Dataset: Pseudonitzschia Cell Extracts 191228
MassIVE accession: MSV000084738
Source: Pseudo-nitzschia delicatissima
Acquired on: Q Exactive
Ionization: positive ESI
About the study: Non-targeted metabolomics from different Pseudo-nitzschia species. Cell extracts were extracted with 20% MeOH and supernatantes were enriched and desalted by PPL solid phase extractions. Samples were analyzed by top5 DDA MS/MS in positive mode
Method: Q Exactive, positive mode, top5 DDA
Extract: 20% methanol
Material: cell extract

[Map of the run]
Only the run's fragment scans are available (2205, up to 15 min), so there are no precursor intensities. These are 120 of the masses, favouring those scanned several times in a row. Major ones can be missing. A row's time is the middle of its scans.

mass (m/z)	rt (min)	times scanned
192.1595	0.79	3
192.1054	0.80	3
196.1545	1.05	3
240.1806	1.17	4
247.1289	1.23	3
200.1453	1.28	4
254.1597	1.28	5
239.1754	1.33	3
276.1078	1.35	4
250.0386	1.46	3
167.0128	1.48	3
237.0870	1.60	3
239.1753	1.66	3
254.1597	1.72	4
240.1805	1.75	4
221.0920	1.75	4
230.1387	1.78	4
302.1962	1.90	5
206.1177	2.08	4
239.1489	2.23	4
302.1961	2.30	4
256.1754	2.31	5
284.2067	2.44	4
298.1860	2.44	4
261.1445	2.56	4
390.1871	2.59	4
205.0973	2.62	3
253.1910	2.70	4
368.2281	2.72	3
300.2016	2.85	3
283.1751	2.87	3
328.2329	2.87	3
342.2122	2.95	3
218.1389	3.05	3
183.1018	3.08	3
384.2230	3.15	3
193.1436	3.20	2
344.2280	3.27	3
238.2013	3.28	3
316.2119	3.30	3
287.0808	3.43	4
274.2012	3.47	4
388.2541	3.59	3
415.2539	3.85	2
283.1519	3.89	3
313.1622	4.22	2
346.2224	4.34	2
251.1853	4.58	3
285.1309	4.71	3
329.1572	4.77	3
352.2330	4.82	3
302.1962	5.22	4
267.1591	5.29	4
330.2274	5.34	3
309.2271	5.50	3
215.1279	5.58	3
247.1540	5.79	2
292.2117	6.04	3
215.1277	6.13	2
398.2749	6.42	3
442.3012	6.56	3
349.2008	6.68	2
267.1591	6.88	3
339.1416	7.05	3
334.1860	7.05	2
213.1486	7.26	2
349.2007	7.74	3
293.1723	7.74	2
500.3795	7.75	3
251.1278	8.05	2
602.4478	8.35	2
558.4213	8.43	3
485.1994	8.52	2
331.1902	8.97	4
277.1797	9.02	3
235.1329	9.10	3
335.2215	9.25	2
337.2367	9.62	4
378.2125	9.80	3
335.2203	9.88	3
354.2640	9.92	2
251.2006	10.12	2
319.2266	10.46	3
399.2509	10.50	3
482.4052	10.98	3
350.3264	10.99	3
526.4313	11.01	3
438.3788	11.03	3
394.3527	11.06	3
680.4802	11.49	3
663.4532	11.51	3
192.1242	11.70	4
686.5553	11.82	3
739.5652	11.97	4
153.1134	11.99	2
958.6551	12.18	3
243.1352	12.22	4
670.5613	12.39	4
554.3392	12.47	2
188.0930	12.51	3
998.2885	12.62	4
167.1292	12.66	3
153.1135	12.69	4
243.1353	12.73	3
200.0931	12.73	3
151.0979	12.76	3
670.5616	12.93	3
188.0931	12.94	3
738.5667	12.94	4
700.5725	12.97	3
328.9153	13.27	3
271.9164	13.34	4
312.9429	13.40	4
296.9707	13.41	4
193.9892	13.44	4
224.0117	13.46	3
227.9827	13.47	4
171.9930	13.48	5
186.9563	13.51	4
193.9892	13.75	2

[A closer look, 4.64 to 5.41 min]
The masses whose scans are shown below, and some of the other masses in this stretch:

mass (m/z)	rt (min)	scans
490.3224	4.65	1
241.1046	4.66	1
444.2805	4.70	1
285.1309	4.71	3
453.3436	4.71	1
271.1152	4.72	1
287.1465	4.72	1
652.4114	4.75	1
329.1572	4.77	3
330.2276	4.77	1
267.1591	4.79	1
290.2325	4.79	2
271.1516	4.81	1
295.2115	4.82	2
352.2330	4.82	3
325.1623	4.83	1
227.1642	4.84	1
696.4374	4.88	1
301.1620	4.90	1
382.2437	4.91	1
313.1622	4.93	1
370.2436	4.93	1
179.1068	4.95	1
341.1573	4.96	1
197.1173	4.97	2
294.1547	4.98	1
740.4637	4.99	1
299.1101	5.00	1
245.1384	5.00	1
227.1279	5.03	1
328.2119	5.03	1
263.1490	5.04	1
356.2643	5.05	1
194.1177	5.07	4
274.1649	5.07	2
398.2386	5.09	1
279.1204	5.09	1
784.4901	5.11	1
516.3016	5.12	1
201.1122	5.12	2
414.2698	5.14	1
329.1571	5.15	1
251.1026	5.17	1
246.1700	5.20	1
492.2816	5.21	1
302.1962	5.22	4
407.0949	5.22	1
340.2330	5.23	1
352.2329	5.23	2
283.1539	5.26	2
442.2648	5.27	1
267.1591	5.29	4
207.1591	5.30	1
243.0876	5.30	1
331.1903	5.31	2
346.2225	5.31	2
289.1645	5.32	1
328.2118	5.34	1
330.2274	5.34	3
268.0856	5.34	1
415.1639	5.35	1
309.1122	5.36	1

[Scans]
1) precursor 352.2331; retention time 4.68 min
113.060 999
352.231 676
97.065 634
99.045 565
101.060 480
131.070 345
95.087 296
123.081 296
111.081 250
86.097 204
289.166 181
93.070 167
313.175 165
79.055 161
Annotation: Composition C16H34NO7+; not identified further. Estimated probability 0.98.
Peak assignments: 79.055: C6H7+ | 93.070: C7H9+ | 95.087: C7H11+ | 97.065: C6H9O+ | 99.045: C5H7O2+ | 101.060: C5H9O2+ | 111.081: C7H11O+ | 113.060: C6H9O2+ | 123.081: C8H11O+ | 131.070: C6H11O3+ | 289.166: C14H25O6+ | 352.231: precursor

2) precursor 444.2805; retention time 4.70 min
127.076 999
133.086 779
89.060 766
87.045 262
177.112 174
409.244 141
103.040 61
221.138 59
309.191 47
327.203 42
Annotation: Likely formula C19H38O10 ([M+NH4]+, ion C19H42NO10+). Estimated probability 0.88.
Peak assignments: 87.045: C4H7O2+ | 89.060: C4H9O2+ | 103.040: C4H7O3+ | 127.076: C7H11O2+ | 133.086: C6H13O3+ | 177.112: C8H17O4+ | 309.191: C14H29O7+ | 327.203: C14H31O8+ | 409.244: C19H37O9+ (H2O + NH3 lost)

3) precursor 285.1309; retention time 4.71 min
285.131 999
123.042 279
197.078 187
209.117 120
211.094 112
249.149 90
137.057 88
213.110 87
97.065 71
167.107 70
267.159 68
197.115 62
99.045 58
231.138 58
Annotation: Best ion formula, uncertain: C12H22NaO6+. Estimated probability 0.60.
Peak assignments: 97.065: C6H9O+ | 99.045: C5H7O2+ | 123.042: C5H8NaO2+ | 137.057: C6H10NaO2+ | 167.107: C10H15O2+ | 197.078: C8H14NaO4+ (C4H8O2 lost) | 197.115: C9H18NaO3+ (C3H4O3 lost) | 209.117: C12H17O3+ | 211.094: C9H16NaO4+ (C3H6O2 lost) | 213.110: C9H18NaO4+ (C3H4O2 lost) | 285.131: precursor

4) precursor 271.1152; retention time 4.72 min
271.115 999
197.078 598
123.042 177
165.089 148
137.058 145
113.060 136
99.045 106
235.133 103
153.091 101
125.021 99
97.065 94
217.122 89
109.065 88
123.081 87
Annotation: Best ion formula, uncertain: C11H20NaO6+. The call may need more than this one scan. Estimated probability 0.67.
Peak assignments: 97.065: C6H9O+ | 99.045: C5H7O2+ | 109.065: C7H9O+ | 113.060: C6H9O2+ | 123.042: C5H8NaO2+ | 123.081: C8H11O+ | 125.021: C4H6NaO3+ | 137.058: C6H10NaO2+ | 153.091: C9H13O2+ | 165.089: C8H14NaO2+ | 197.078: C8H14NaO4+ (C3H6O2 lost) | 271.115: precursor

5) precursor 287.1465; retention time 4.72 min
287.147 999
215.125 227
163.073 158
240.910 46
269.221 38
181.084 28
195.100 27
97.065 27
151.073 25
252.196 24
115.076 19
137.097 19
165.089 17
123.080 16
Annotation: Best ion formula, uncertain: C12H24NaO6+. The call may need more than this one scan. Estimated probability 0.54.
Peak assignments: 97.065: C6H9O+ | 115.076: C6H11O2+ | 123.080: C8H11O+ | 137.097: C9H13O+ | 151.073: C7H12NaO2+ | 165.089: C8H14NaO2+ | 181.084: C8H14NaO3+ | 195.100: C9H16NaO3+ (C3H8O3 lost) | 215.125: C9H20NaO4+ (C3H4O2 lost) | 287.147: precursor
Chance of each structure for C12H24O6 [M+Na]+: 3-[2-[2-(2-propoxyethoxy)ethoxy]ethoxy]propanoic acid, CCCOCCOCCOCCOCCC(=O)O 13% | other 87%

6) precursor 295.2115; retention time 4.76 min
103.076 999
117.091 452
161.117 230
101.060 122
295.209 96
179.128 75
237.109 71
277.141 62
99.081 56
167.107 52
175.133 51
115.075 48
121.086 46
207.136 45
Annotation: Likely formula C14H30O6 ([M+H]+, ion C14H31O6+). Estimated probability 0.86.
Peak assignments: 99.081: C6H11O+ | 101.060: C5H9O2+ | 103.076: C5H11O2+ | 115.075: C6H11O2+ | 117.091: C6H13O2+ | 121.086: C5H13O3+ | 161.117: C8H17O3+ | 175.133: C9H19O3+ | 179.128: C8H19O4+ | 295.209: precursor

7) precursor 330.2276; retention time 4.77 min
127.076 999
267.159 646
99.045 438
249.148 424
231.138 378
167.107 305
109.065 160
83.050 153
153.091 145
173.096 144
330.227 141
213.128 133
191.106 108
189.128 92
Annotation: Best ion formula, uncertain: C17H32NO5+. Estimated probability 0.79.
Peak assignments: 83.050: C5H7O+ | 99.045: C5H7O2+ | 109.065: C7H9O+ | 127.076: C7H11O2+ | 153.091: C9H13O2+ | 167.107: C10H15O2+ | 173.096: C12H13O+ | 213.128: C15H17O+ | 231.138: C15H19O2+ | 249.148: C15H21O3+ | 267.159: C15H23O4+ | 330.227: precursor
Chance of each structure for C17H28O5 [M+NH4]+: Arteether, CCOC1OC2OC3(C)CCC4C(C)CCC(C1C)C24OO3 22% | other 78%

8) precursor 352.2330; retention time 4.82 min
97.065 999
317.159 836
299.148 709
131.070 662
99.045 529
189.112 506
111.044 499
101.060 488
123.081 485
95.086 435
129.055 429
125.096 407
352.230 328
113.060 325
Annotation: Likely formula C16H30O7 ([M+NH4]+, ion C16H34NO7+). A better scan would help confirm this. Estimated probability 0.80.
Peak assignments: 95.086: C7H11+ | 97.065: C6H9O+ | 99.045: C5H7O2+ | 101.060: C5H9O2+ | 111.044: C6H7O2+ | 113.060: C6H9O2+ | 123.081: C8H11O+ | 125.096: C8H13O+ | 129.055: C6H9O3+ | 131.070: C6H11O3+ | 189.112: C9H17O4+ | 352.230: precursor

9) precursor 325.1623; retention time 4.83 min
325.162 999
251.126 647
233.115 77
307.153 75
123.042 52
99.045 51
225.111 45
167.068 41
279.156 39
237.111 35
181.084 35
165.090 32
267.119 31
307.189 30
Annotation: Best ion formula, uncertain: C15H26NaO6+. The call may need more than this one scan. Estimated probability 0.70.
Peak assignments: 99.045: C5H7O2+ | 123.042: C5H8NaO2+ | 165.090: C8H14NaO2+ | 167.068: C7H12NaO3+ | 181.084: C8H14NaO3+ | 225.111: C10H18NaO4+ | 233.115: C12H18NaO3+ (C3H8O3 lost) | 237.111: C11H18NaO4+ (C4H8O2 lost) | 251.126: C12H20NaO4+ (C3H6O2 lost) | 307.153: C15H24NaO5+ (H2O lost) | 325.162: precursor

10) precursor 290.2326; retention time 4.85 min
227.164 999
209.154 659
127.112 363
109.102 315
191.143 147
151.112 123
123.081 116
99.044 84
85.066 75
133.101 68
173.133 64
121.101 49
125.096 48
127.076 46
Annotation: Likely formula C15H28O4 ([M+NH4]+, ion C15H32NO4+). Estimated probability 0.84.
Peak assignments: 85.066: C5H9O+ | 99.044: C5H7O2+ | 109.102: C8H13+ | 121.101: C9H13+ | 123.081: C8H11O+ | 125.096: C8H13O+ | 127.076: C7H11O2+ | 127.112: C8H15O+ | 133.101: C10H13+ | 151.112: C10H15O+ | 173.133: C13H17+ | 191.143: C13H19O+ | 209.154: C13H21O2+ | 227.164: C13H23O3+

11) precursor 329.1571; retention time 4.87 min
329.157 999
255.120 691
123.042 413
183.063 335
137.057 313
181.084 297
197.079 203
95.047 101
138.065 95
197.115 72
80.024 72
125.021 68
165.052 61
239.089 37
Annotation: Likely formula C14H26O7 ([M+Na]+, ion C14H26NaO7+). Estimated probability 0.82.
Peak assignments: 95.047: C4H8NaO+ | 123.042: C5H8NaO2+ | 125.021: C4H6NaO3+ | 137.057: C6H10NaO2+ | 165.052: C7H10NaO3+ | 181.084: C8H14NaO3+ | 183.063: C7H12NaO4+ | 197.079: C8H14NaO4+ | 197.115: C9H18NaO3+ | 239.089: C10H16NaO5+ (C4H10O2 lost) | 255.120: C11H20NaO5+ (C3H6O2 lost) | 329.157: precursor

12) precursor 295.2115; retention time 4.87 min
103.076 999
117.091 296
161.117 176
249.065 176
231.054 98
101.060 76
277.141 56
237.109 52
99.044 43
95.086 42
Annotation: Likely formula C14H30O6 ([M+H]+, ion C14H31O6+). Estimated probability 0.94. Class: Organooxygen compounds.
Peak assignments: 95.086: C7H11+ | 99.044: C5H7O2+ | 101.060: C5H9O2+ | 103.076: C5H11O2+ | 117.091: C6H13O2+ | 161.117: C8H17O3+
Chance of each structure for C14H30O6 [M+H]+: CC(O)COC(C)COC(C)COC(C)COCCO (in silico) 14% | CC(O)COCC(C)OCCOC(C)COCC(C)O 3% | other 83%

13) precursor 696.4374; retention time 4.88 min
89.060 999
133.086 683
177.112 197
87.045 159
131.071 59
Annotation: Likely HO-PEG15-OH, OCCOCCOCCOCCOCCOCCOCCOCCOCCOCCOCCOCCOCCOCCOCCO (C30H62O16, [M+NH4]+). Estimated probability 0.89. Class: Organooxygen compounds.
Peak assignments: 87.045: C4H7O2+ | 89.060: C4H9O2+ | 131.071: C6H11O3+ | 133.086: C6H13O3+ | 177.112: C8H17O4+
Chance of each structure for C30H62O16 [M+NH4]+: HO-PEG15-OH, OCCOCCOCCOCCOCCOCCOCCOCCOCCOCCOCCOCCOCCOCCOCCO 89% | other 11%

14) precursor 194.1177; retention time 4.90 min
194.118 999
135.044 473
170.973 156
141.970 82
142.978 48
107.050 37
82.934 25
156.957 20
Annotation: Best ion formula, uncertain: C11H16NO2+. The call may need more than this one scan. Estimated probability 0.76.
Peak assignments: 107.050: C7H7O+ (C4H9NO lost) | 135.044: C8H7O2+ (C3H9N lost) | 194.118: precursor

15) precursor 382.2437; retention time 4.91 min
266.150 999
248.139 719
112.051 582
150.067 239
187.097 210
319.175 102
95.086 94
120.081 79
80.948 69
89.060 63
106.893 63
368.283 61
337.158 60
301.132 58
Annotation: Low-mass fragments fit 120.081 C8H10N+, 112.051 C4H6N3O+, 95.086 C7H11+, 89.060 C4H9O2+.

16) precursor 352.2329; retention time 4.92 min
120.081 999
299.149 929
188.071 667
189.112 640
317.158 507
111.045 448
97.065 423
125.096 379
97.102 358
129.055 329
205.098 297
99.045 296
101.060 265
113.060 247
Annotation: Composition C16H34NO7+; not identified further. Another ion of the same compound would help confirm this. Estimated probability 0.92.
Peak assignments: 97.065: C6H9O+ | 97.102: C7H13+ | 99.045: C5H7O2+ | 101.060: C5H9O2+ | 111.045: C6H7O2+ | 113.060: C6H9O2+ | 120.081: C8H10N+ | 125.096: C8H13O+ | 129.055: C6H9O3+ | 189.112: C9H17O4+

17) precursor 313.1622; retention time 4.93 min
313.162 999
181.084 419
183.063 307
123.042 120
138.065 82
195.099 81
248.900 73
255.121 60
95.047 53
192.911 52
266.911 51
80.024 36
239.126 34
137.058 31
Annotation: Likely formula C14H26O6 ([M+Na]+, ion C14H26NaO6+). Estimated probability 0.84.
Peak assignments: 95.047: C4H8NaO+ | 123.042: C5H8NaO2+ | 137.058: C6H10NaO2+ | 181.084: C8H14NaO3+ | 183.063: C7H12NaO4+ | 195.099: C9H16NaO3+ | 239.126: C11H20NaO4+ (C3H6O2 lost) | 255.121: C11H20NaO5+ (C3H6O lost) | 313.162: precursor

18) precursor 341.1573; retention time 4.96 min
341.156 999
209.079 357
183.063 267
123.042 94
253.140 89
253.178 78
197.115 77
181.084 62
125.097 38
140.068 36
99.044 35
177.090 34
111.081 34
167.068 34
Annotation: Likely formula C15H26O7 ([M+Na]+, ion C15H26NaO7+). A better scan would help confirm this. Estimated probability 0.73.
Peak assignments: 99.044: C5H7O2+ | 111.081: C7H11O+ | 123.042: C5H8NaO2+ | 125.097: C8H13O+ | 167.068: C7H12NaO3+ | 181.084: C8H14NaO3+ | 183.063: C7H12NaO4+ | 197.115: C9H18NaO3+ | 209.079: C9H14NaO4+ | 253.178: C13H26NaO3+ (C2O4 lost) | 341.156: precursor

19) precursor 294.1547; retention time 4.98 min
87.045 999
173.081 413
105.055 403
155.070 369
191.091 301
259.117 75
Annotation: Tentatively 3R-[3R-(3R-Hydroxybutyryloxy)-butyryloxy)buteric acid, CC(O)CC(=O)OC(C)CC(=O)OC(C)CC(=O)O (C12H20O7, [M+NH4]+). Estimated probability 0.70. Class: Carboxylic acids and derivatives.
Peak assignments: 87.045: C4H7O2+ | 105.055: C4H9O3+ | 155.070: C8H11O3+ | 173.081: C8H13O4+ | 191.091: C8H15O5+ | 259.117: C12H19O6+ (H2O + NH3 lost)
Chance of each structure for C12H20O7 [M+NH4]+: 3R-[3R-(3R-Hydroxybutyryloxy)-butyryloxy)buteric acid, CC(O)CC(=O)OC(C)CC(=O)OC(C)CC(=O)O 70% | other 30%

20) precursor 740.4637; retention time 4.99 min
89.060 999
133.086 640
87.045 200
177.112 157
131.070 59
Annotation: Likely HO-PEG16-OH, OCCOCCOCCOCCOCCOCCOCCOCCOCCOCCOCCOCCOCCOCCOCCOCCO (C32H66O17, [M+NH4]+). Estimated probability 0.84. Class: Organooxygen compounds.
Peak assignments: 87.045: C4H7O2+ | 89.060: C4H9O2+ | 131.070: C6H11O3+ | 133.086: C6H13O3+ | 177.112: C8H17O4+
Chance of each structure for C32H66O17 [M+NH4]+: HO-PEG16-OH, OCCOCCOCCOCCOCCOCCOCCOCCOCCOCCOCCOCCOCCOCCOCCOCCO 84% | other 16%

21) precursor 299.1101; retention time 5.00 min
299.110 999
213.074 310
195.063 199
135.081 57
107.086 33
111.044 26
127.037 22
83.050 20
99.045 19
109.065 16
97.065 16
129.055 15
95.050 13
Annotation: Elutes with scan 19, and the two masses fit one molecule, C12H20O7, as [M+NH4]+ there and [M+Na]+ here. Tentatively 3R-[3R-(3R-Hydroxybutyryloxy)-butyryloxy)buteric acid, CC(O)CC(=O)OC(C)CC(=O)OC(C)CC(=O)O (C12H20O7, [M+Na]+). Estimated probability 0.68.
Peak assignments: 83.050: C5H7O+ | 95.050: C6H7O+ | 97.065: C6H9O+ | 99.045: C5H7O2+ | 107.086: C8H11+ | 109.065: C7H9O+ | 111.044: C6H7O2+ | 127.037: C4H8NaO3+ | 129.055: C6H9O3+ | 135.081: C9H11O+ | 195.063: C8H12NaO4+ | 213.074: C8H14NaO5+ (C4H6O2 lost) | 299.110: precursor
Chance of each structure for C12H20O7 [M+Na]+: 3R-[3R-(3R-Hydroxybutyryloxy)-butyryloxy)buteric acid, CC(O)CC(=O)OC(C)CC(=O)OC(C)CC(=O)O 68% | other 32%

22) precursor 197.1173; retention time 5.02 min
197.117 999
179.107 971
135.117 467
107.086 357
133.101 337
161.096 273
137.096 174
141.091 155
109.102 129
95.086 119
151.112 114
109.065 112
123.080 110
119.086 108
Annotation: Level 3: C11H16O3 | [M+H]+ | Loliolide or isomer | CC1(C)CC(O)CC2(C)OC(=O)C=C12. Belongs to Organoheterocyclic compounds / Benzofurans.
Peak assignments: 95.086: C7H11+ | 107.086: C8H11+ (C3H6O3 lost) | 109.065: C7H9O+ (C4H8O2 lost) | 109.102: C8H13+ (C3H4O3 lost) | 119.086: C9H11+ (C2H6O3 lost) | 123.080: C8H11O+ (C3H6O2 lost) | 133.101: C10H13+ (CH2O2 + H2O lost) | 135.117: C10H15+ (CH2O3 lost) | 137.096: C9H13O+ (C2H4O2 lost) | 151.112: C10H15O+ (CH2O2 lost) | 161.096: C11H13O+ (2 H2O lost) | 179.107: C11H15O2+ (H2O lost) | 197.117: precursor

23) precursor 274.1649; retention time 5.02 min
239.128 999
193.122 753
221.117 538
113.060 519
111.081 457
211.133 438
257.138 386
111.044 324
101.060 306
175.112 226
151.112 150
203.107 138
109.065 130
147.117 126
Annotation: Composition C13H24NO5+; not identified further. Estimated probability 1.00.
Peak assignments: 101.060: C5H9O2+ | 109.065: C7H9O+ | 111.044: C6H7O2+ | 111.081: C7H11O+ | 113.060: C6H9O2+ | 147.117: C11H15+ | 151.112: C10H15O+ | 175.112: C12H15O+ | 193.122: C12H17O2+ | 203.107: C13H15O2+ | 211.133: C12H19O3+ (CH5NO2 lost) | 221.117: C13H17O3+ (2 H2O + NH3 lost) | 239.128: C13H19O4+ (H2O + NH3 lost) | 257.138: C13H21O5+ (NH3 lost)

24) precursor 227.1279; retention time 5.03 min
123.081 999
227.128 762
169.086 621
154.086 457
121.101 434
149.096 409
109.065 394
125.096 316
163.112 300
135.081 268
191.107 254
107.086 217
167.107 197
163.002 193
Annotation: Likely formula C12H18O4 ([M+H]+, ion C12H19O4+). Estimated probability 0.83.
Peak assignments: 107.086: C8H11+ | 109.065: C7H9O+ | 121.101: C9H13+ | 123.081: C8H11O+ | 125.096: C8H13O+ | 135.081: C9H11O+ (C3H8O3 lost) | 149.096: C10H13O+ (C2H6O3 lost) | 163.112: C11H15O+ (CH2O2 + H2O lost) | 167.107: C10H15O2+ (C2H4O2 lost) | 169.086: C9H13O3+ (C3H6O lost) | 191.107: C12H15O2+ (2 H2O lost) | 227.128: precursor

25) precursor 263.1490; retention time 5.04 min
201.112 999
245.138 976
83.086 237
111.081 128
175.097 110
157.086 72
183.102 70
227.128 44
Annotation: [M+H]+ of C12H22O6; a weak lead is bis(2-hydroxyethyl) octanedioate, O=C(CCCCCCC(=O)OCCO)OCCO or something close to it. Estimated probability 0.51.
Peak assignments: 83.086: C6H11+ | 111.081: C7H11O+ | 157.086: C8H13O3+ | 175.097: C8H15O4+ (C4H8O2 lost) | 183.102: C10H15O3+ | 201.112: C10H17O4+ (C2H6O2 lost) | 227.128: C12H19O4+ (2 H2O lost) | 245.138: C12H21O5+ (H2O lost)
Chance of each structure for C12H22O6 [M+H]+: bis(2-hydroxyethyl) octanedioate, O=C(CCCCCCC(=O)OCCO)OCCO 27% | other 73%

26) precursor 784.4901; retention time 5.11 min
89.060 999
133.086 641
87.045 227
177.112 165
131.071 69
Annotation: Likely HO-PEG17-OH, OCCOCCOCCOCCOCCOCCOCCOCCOCCOCCOCCOCCOCCOCCOCCOCCOCCO (C34H70O18, [M+NH4]+). Estimated probability 0.87. Class: Organooxygen compounds.
Peak assignments: 87.045: C4H7O2+ | 89.060: C4H9O2+ | 131.071: C6H11O3+ | 133.086: C6H13O3+ | 177.112: C8H17O4+
Chance of each structure for C34H70O18 [M+NH4]+: HO-PEG17-OH, OCCOCCOCCOCCOCCOCCOCCOCCOCCOCCOCCOCCOCCOCCOCCOCCOCCO 87% | other 13%

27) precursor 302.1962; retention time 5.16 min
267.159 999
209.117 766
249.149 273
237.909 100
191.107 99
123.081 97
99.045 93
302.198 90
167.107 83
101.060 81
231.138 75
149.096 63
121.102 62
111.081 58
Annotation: Composition C15H28NO5+; not identified further. Estimated probability 1.00.
Peak assignments: 99.045: C5H7O2+ | 101.060: C5H9O2+ | 111.081: C7H11O+ | 121.102: C9H13+ | 123.081: C8H11O+ | 149.096: C10H13O+ | 167.107: C10H15O2+ | 191.107: C12H15O2+ | 209.117: C12H17O3+ | 231.138: C15H19O2+ | 249.149: C15H21O3+ (2 H2O + NH3 lost) | 267.159: C15H23O4+ (H2O + NH3 lost) | 302.198: precursor

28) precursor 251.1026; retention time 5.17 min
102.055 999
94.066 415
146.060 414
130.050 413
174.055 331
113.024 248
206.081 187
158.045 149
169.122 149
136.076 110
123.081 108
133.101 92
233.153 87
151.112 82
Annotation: [M+H]+ of C12H14N2O4; a weak lead is methyl 4-(2-aminophenyl)-2-formamido-4-oxobutanoate, COC(=O)C(CC(=O)c1ccccc1N)NC=O or something close to it. Estimated probability 0.51. Class: Carboxylic acids and derivatives.
Peak assignments: 94.066: C6H8N+ | 102.055: C4H8NO2+ | 113.024: C5H5O3+ | 123.081: C8H11O+ | 130.050: C5H8NO3+ | 133.101: C10H13+ | 136.076: C8H10NO+ | 146.060: C9H8NO+ | 151.112: C10H15O+ (C2N2O3 lost) | 158.045: C6H8NO4+ (C6H7N lost) | 174.055: C10H8NO2+ (C2H7NO2 lost) | 206.081: C11H12NO3+ (CH3NO lost)
Chance of each structure for C12H14N2O4 [M+H]+: methyl 4-(2-aminophenyl)-2-formamido-4-oxobutanoate, COC(=O)C(CC(=O)c1ccccc1N)NC=O 34% | other 66%

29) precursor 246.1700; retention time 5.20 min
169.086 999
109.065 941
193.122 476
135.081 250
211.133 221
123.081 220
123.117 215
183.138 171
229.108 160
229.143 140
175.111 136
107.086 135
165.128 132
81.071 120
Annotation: Composition C12H24NO4+; not identified further. Estimated probability 1.00.
Peak assignments: 81.071: C6H9+ | 107.086: C8H11+ | 109.065: C7H9O+ | 123.081: C8H11O+ | 123.117: C9H15+ | 135.081: C9H11O+ | 165.128: C11H17O+ | 169.086: C9H13O3+ | 175.111: C12H15O+ | 183.138: C11H19O2+ (CH5NO2 lost) | 193.122: C12H17O2+ (2 H2O + NH3 lost) | 211.133: C12H19O3+ (H2O + NH3 lost) | 229.143: C12H21O4+ (NH3 lost)

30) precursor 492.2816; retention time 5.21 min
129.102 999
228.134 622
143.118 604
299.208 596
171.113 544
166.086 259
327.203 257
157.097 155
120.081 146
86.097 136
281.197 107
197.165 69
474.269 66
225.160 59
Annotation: Likely formula C24H37N5O6 ([M+H]+, ion C24H38N5O6+). Estimated probability 0.80.
Peak assignments: 86.097: C5H12N+ | 120.081: C8H10N+ | 129.102: C6H13N2O+ | 143.118: C7H15N2O+ | 157.097: C7H13N2O2+ | 166.086: C9H12NO2+ | 171.113: C8H15N2O2+ | 197.165: C11H21N2O+ | 225.160: C12H21N2O2+ | 228.134: C10H18N3O3+ | 299.208: C14H27N4O3+ | 327.203: C15H27N4O4+

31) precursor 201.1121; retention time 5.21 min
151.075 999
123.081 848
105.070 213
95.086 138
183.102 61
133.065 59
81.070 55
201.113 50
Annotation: Composition C10H17O4+; not identified further. Estimated probability 1.00.
Peak assignments: 81.070: C6H9+ | 95.086: C7H11+ | 105.070: C8H9+ | 123.081: C8H11O+ (C2H6O3 lost) | 133.065: C9H9O+ | 151.075: C9H11O2+ | 183.102: C10H15O3+ (H2O lost) | 201.113: precursor

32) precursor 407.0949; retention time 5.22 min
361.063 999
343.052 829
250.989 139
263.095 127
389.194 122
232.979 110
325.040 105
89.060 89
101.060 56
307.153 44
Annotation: Low-mass fragments fit 101.060 C5H9O2+, 89.060 C4H9O2+.

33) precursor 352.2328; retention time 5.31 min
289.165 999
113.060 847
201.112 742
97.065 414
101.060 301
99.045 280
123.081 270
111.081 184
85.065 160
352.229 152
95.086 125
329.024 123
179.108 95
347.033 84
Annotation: Likely formula C16H30O7 ([M+NH4]+, ion C16H34NO7+). Estimated probability 0.87.
Peak assignments: 85.065: C5H9O+ | 95.086: C7H11+ | 97.065: C6H9O+ | 99.045: C5H7O2+ | 101.060: C5H9O2+ | 111.081: C7H11O+ | 113.060: C6H9O2+ | 123.081: C8H11O+ | 179.108: C11H15O2+ | 289.165: C14H25O6+

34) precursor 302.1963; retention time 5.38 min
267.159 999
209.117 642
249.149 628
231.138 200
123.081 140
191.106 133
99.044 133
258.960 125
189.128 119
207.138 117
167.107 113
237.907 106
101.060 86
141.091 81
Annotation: Composition C15H28NO5+; not identified further. Estimated probability 1.00.
Peak assignments: 99.044: C5H7O2+ | 101.060: C5H9O2+ | 123.081: C8H11O+ | 141.091: C8H13O2+ | 167.107: C10H15O2+ | 189.128: C13H17O+ | 191.106: C12H15O2+ | 207.138: C13H19O2+ | 209.117: C12H17O3+ | 231.138: C15H19O2+ | 249.149: C15H21O3+ (2 H2O + NH3 lost) | 267.159: C15H23O4+ (H2O + NH3 lost)

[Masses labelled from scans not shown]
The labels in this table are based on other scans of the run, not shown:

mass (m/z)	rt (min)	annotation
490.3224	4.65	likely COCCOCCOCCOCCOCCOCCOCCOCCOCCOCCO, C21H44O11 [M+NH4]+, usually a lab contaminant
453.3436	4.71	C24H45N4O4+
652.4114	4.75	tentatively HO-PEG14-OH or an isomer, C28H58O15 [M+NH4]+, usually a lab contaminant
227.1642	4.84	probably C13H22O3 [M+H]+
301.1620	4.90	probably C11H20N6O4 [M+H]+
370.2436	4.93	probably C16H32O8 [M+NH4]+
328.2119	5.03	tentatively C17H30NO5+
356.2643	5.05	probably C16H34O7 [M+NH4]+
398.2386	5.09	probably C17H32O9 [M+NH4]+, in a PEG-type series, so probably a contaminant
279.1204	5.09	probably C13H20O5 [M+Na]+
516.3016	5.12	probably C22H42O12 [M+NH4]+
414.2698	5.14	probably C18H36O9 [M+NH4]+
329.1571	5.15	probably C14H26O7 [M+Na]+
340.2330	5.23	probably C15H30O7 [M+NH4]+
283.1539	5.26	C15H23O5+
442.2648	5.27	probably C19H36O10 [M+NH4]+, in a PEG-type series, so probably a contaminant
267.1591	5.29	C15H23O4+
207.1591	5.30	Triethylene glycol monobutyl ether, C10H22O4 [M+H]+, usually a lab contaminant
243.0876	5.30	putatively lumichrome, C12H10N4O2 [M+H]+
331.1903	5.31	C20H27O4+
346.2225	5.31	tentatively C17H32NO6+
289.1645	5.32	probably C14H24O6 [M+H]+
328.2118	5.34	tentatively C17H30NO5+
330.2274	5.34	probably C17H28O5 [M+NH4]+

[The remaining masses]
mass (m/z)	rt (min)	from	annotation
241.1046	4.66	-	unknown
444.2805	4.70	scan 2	probably C19H38O10 [M+NH4]+
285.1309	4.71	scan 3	tentatively C12H22NaO6+
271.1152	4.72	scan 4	tentatively C11H20NaO6+
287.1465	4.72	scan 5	tentatively C12H24NaO6+
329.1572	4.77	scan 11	probably C14H26O7 [M+Na]+
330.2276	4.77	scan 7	tentatively C17H32NO5+
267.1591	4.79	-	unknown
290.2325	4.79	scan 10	probably C15H28O4 [M+NH4]+
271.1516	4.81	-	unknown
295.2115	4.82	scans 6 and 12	probably C14H30O6 [M+H]+
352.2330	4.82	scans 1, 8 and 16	probably C16H30O7 [M+NH4]+
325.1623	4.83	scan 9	tentatively C15H26NaO6+
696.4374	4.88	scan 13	likely HO-PEG15-OH, C30H62O16 [M+NH4]+, usually a lab contaminant
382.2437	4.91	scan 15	unknown
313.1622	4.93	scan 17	probably C14H26O6 [M+Na]+
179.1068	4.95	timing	probably [M+H-H2O]+ of the molecule that gives 197.1173 (tentatively Loliolide or an isomer)
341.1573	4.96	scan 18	probably C15H26O7 [M+Na]+
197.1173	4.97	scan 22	tentatively Loliolide or an isomer, C11H16O3 [M+H]+
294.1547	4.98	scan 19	tentatively 3R-[3R-(3R-Hydroxybutyryloxy)-butyryloxy)buteric acid, C12H20O7 [M+NH4]+
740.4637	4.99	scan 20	likely HO-PEG16-OH, C32H66O17 [M+NH4]+, usually a lab contaminant
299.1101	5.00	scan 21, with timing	probably [M+Na]+ of the molecule that gives 294.1547 (C12H20O7)
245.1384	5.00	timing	probably [M+H-H2O]+ of the molecule that gives 263.1490 (tentatively bis(2-hydroxyethyl) octanedioate or an isomer), usually a lab contaminant
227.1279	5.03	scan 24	probably C12H18O4 [M+H]+
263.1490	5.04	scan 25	tentatively bis(2-hydroxyethyl) octanedioate or an isomer, C12H22O6 [M+H]+, usually a lab contaminant
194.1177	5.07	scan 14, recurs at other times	tentatively C11H16NO2+ (perhaps background, or a peak's tail)
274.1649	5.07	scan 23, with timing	probably [M+NH4]+ of the molecule that gives 279.1204 (C13H20O5)
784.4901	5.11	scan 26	likely HO-PEG17-OH, C34H70O18 [M+NH4]+, usually a lab contaminant
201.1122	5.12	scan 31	C10H17O4+
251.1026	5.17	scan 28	tentatively methyl 4-(2-aminophenyl)-2-formamido-4-oxobutanoate or an isomer, C12H14N2O4 [M+H]+
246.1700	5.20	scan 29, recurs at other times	C12H24NO4+ (perhaps background, or a peak's tail)
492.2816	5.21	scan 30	probably C24H37N5O6 [M+H]+
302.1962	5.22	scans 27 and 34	C15H28NO5+
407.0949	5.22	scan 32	unknown
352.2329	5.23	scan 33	probably C16H30O7 [M+NH4]+
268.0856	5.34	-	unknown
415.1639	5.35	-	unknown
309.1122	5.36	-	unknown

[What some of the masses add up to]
- At 4.97 min, 2 masses probably come from one molecule, tentatively Loliolide or an isomer (C11H16O3): 197.1173 [M+H]+ and 179.1068 [M+H-H2O]+.
- At 4.98 min, 2 masses probably come from one molecule, tentatively 3R-[3R-(3R-Hydroxybutyryloxy)-butyryloxy)buteric acid (C12H20O7): 294.1547 [M+NH4]+ and 299.1101 [M+Na]+.
- At 5.04 min, 2 masses probably come from one molecule, tentatively bis(2-hydroxyethyl) octanedioate or an isomer (C12H22O6), usually a lab contaminant: 263.1490 [M+H]+ and 245.1384 [M+H-H2O]+.
- At 5.09 min, 2 masses probably come from one molecule, C13H20O5: 279.1204 [M+Na]+ and 274.1649 [M+NH4]+.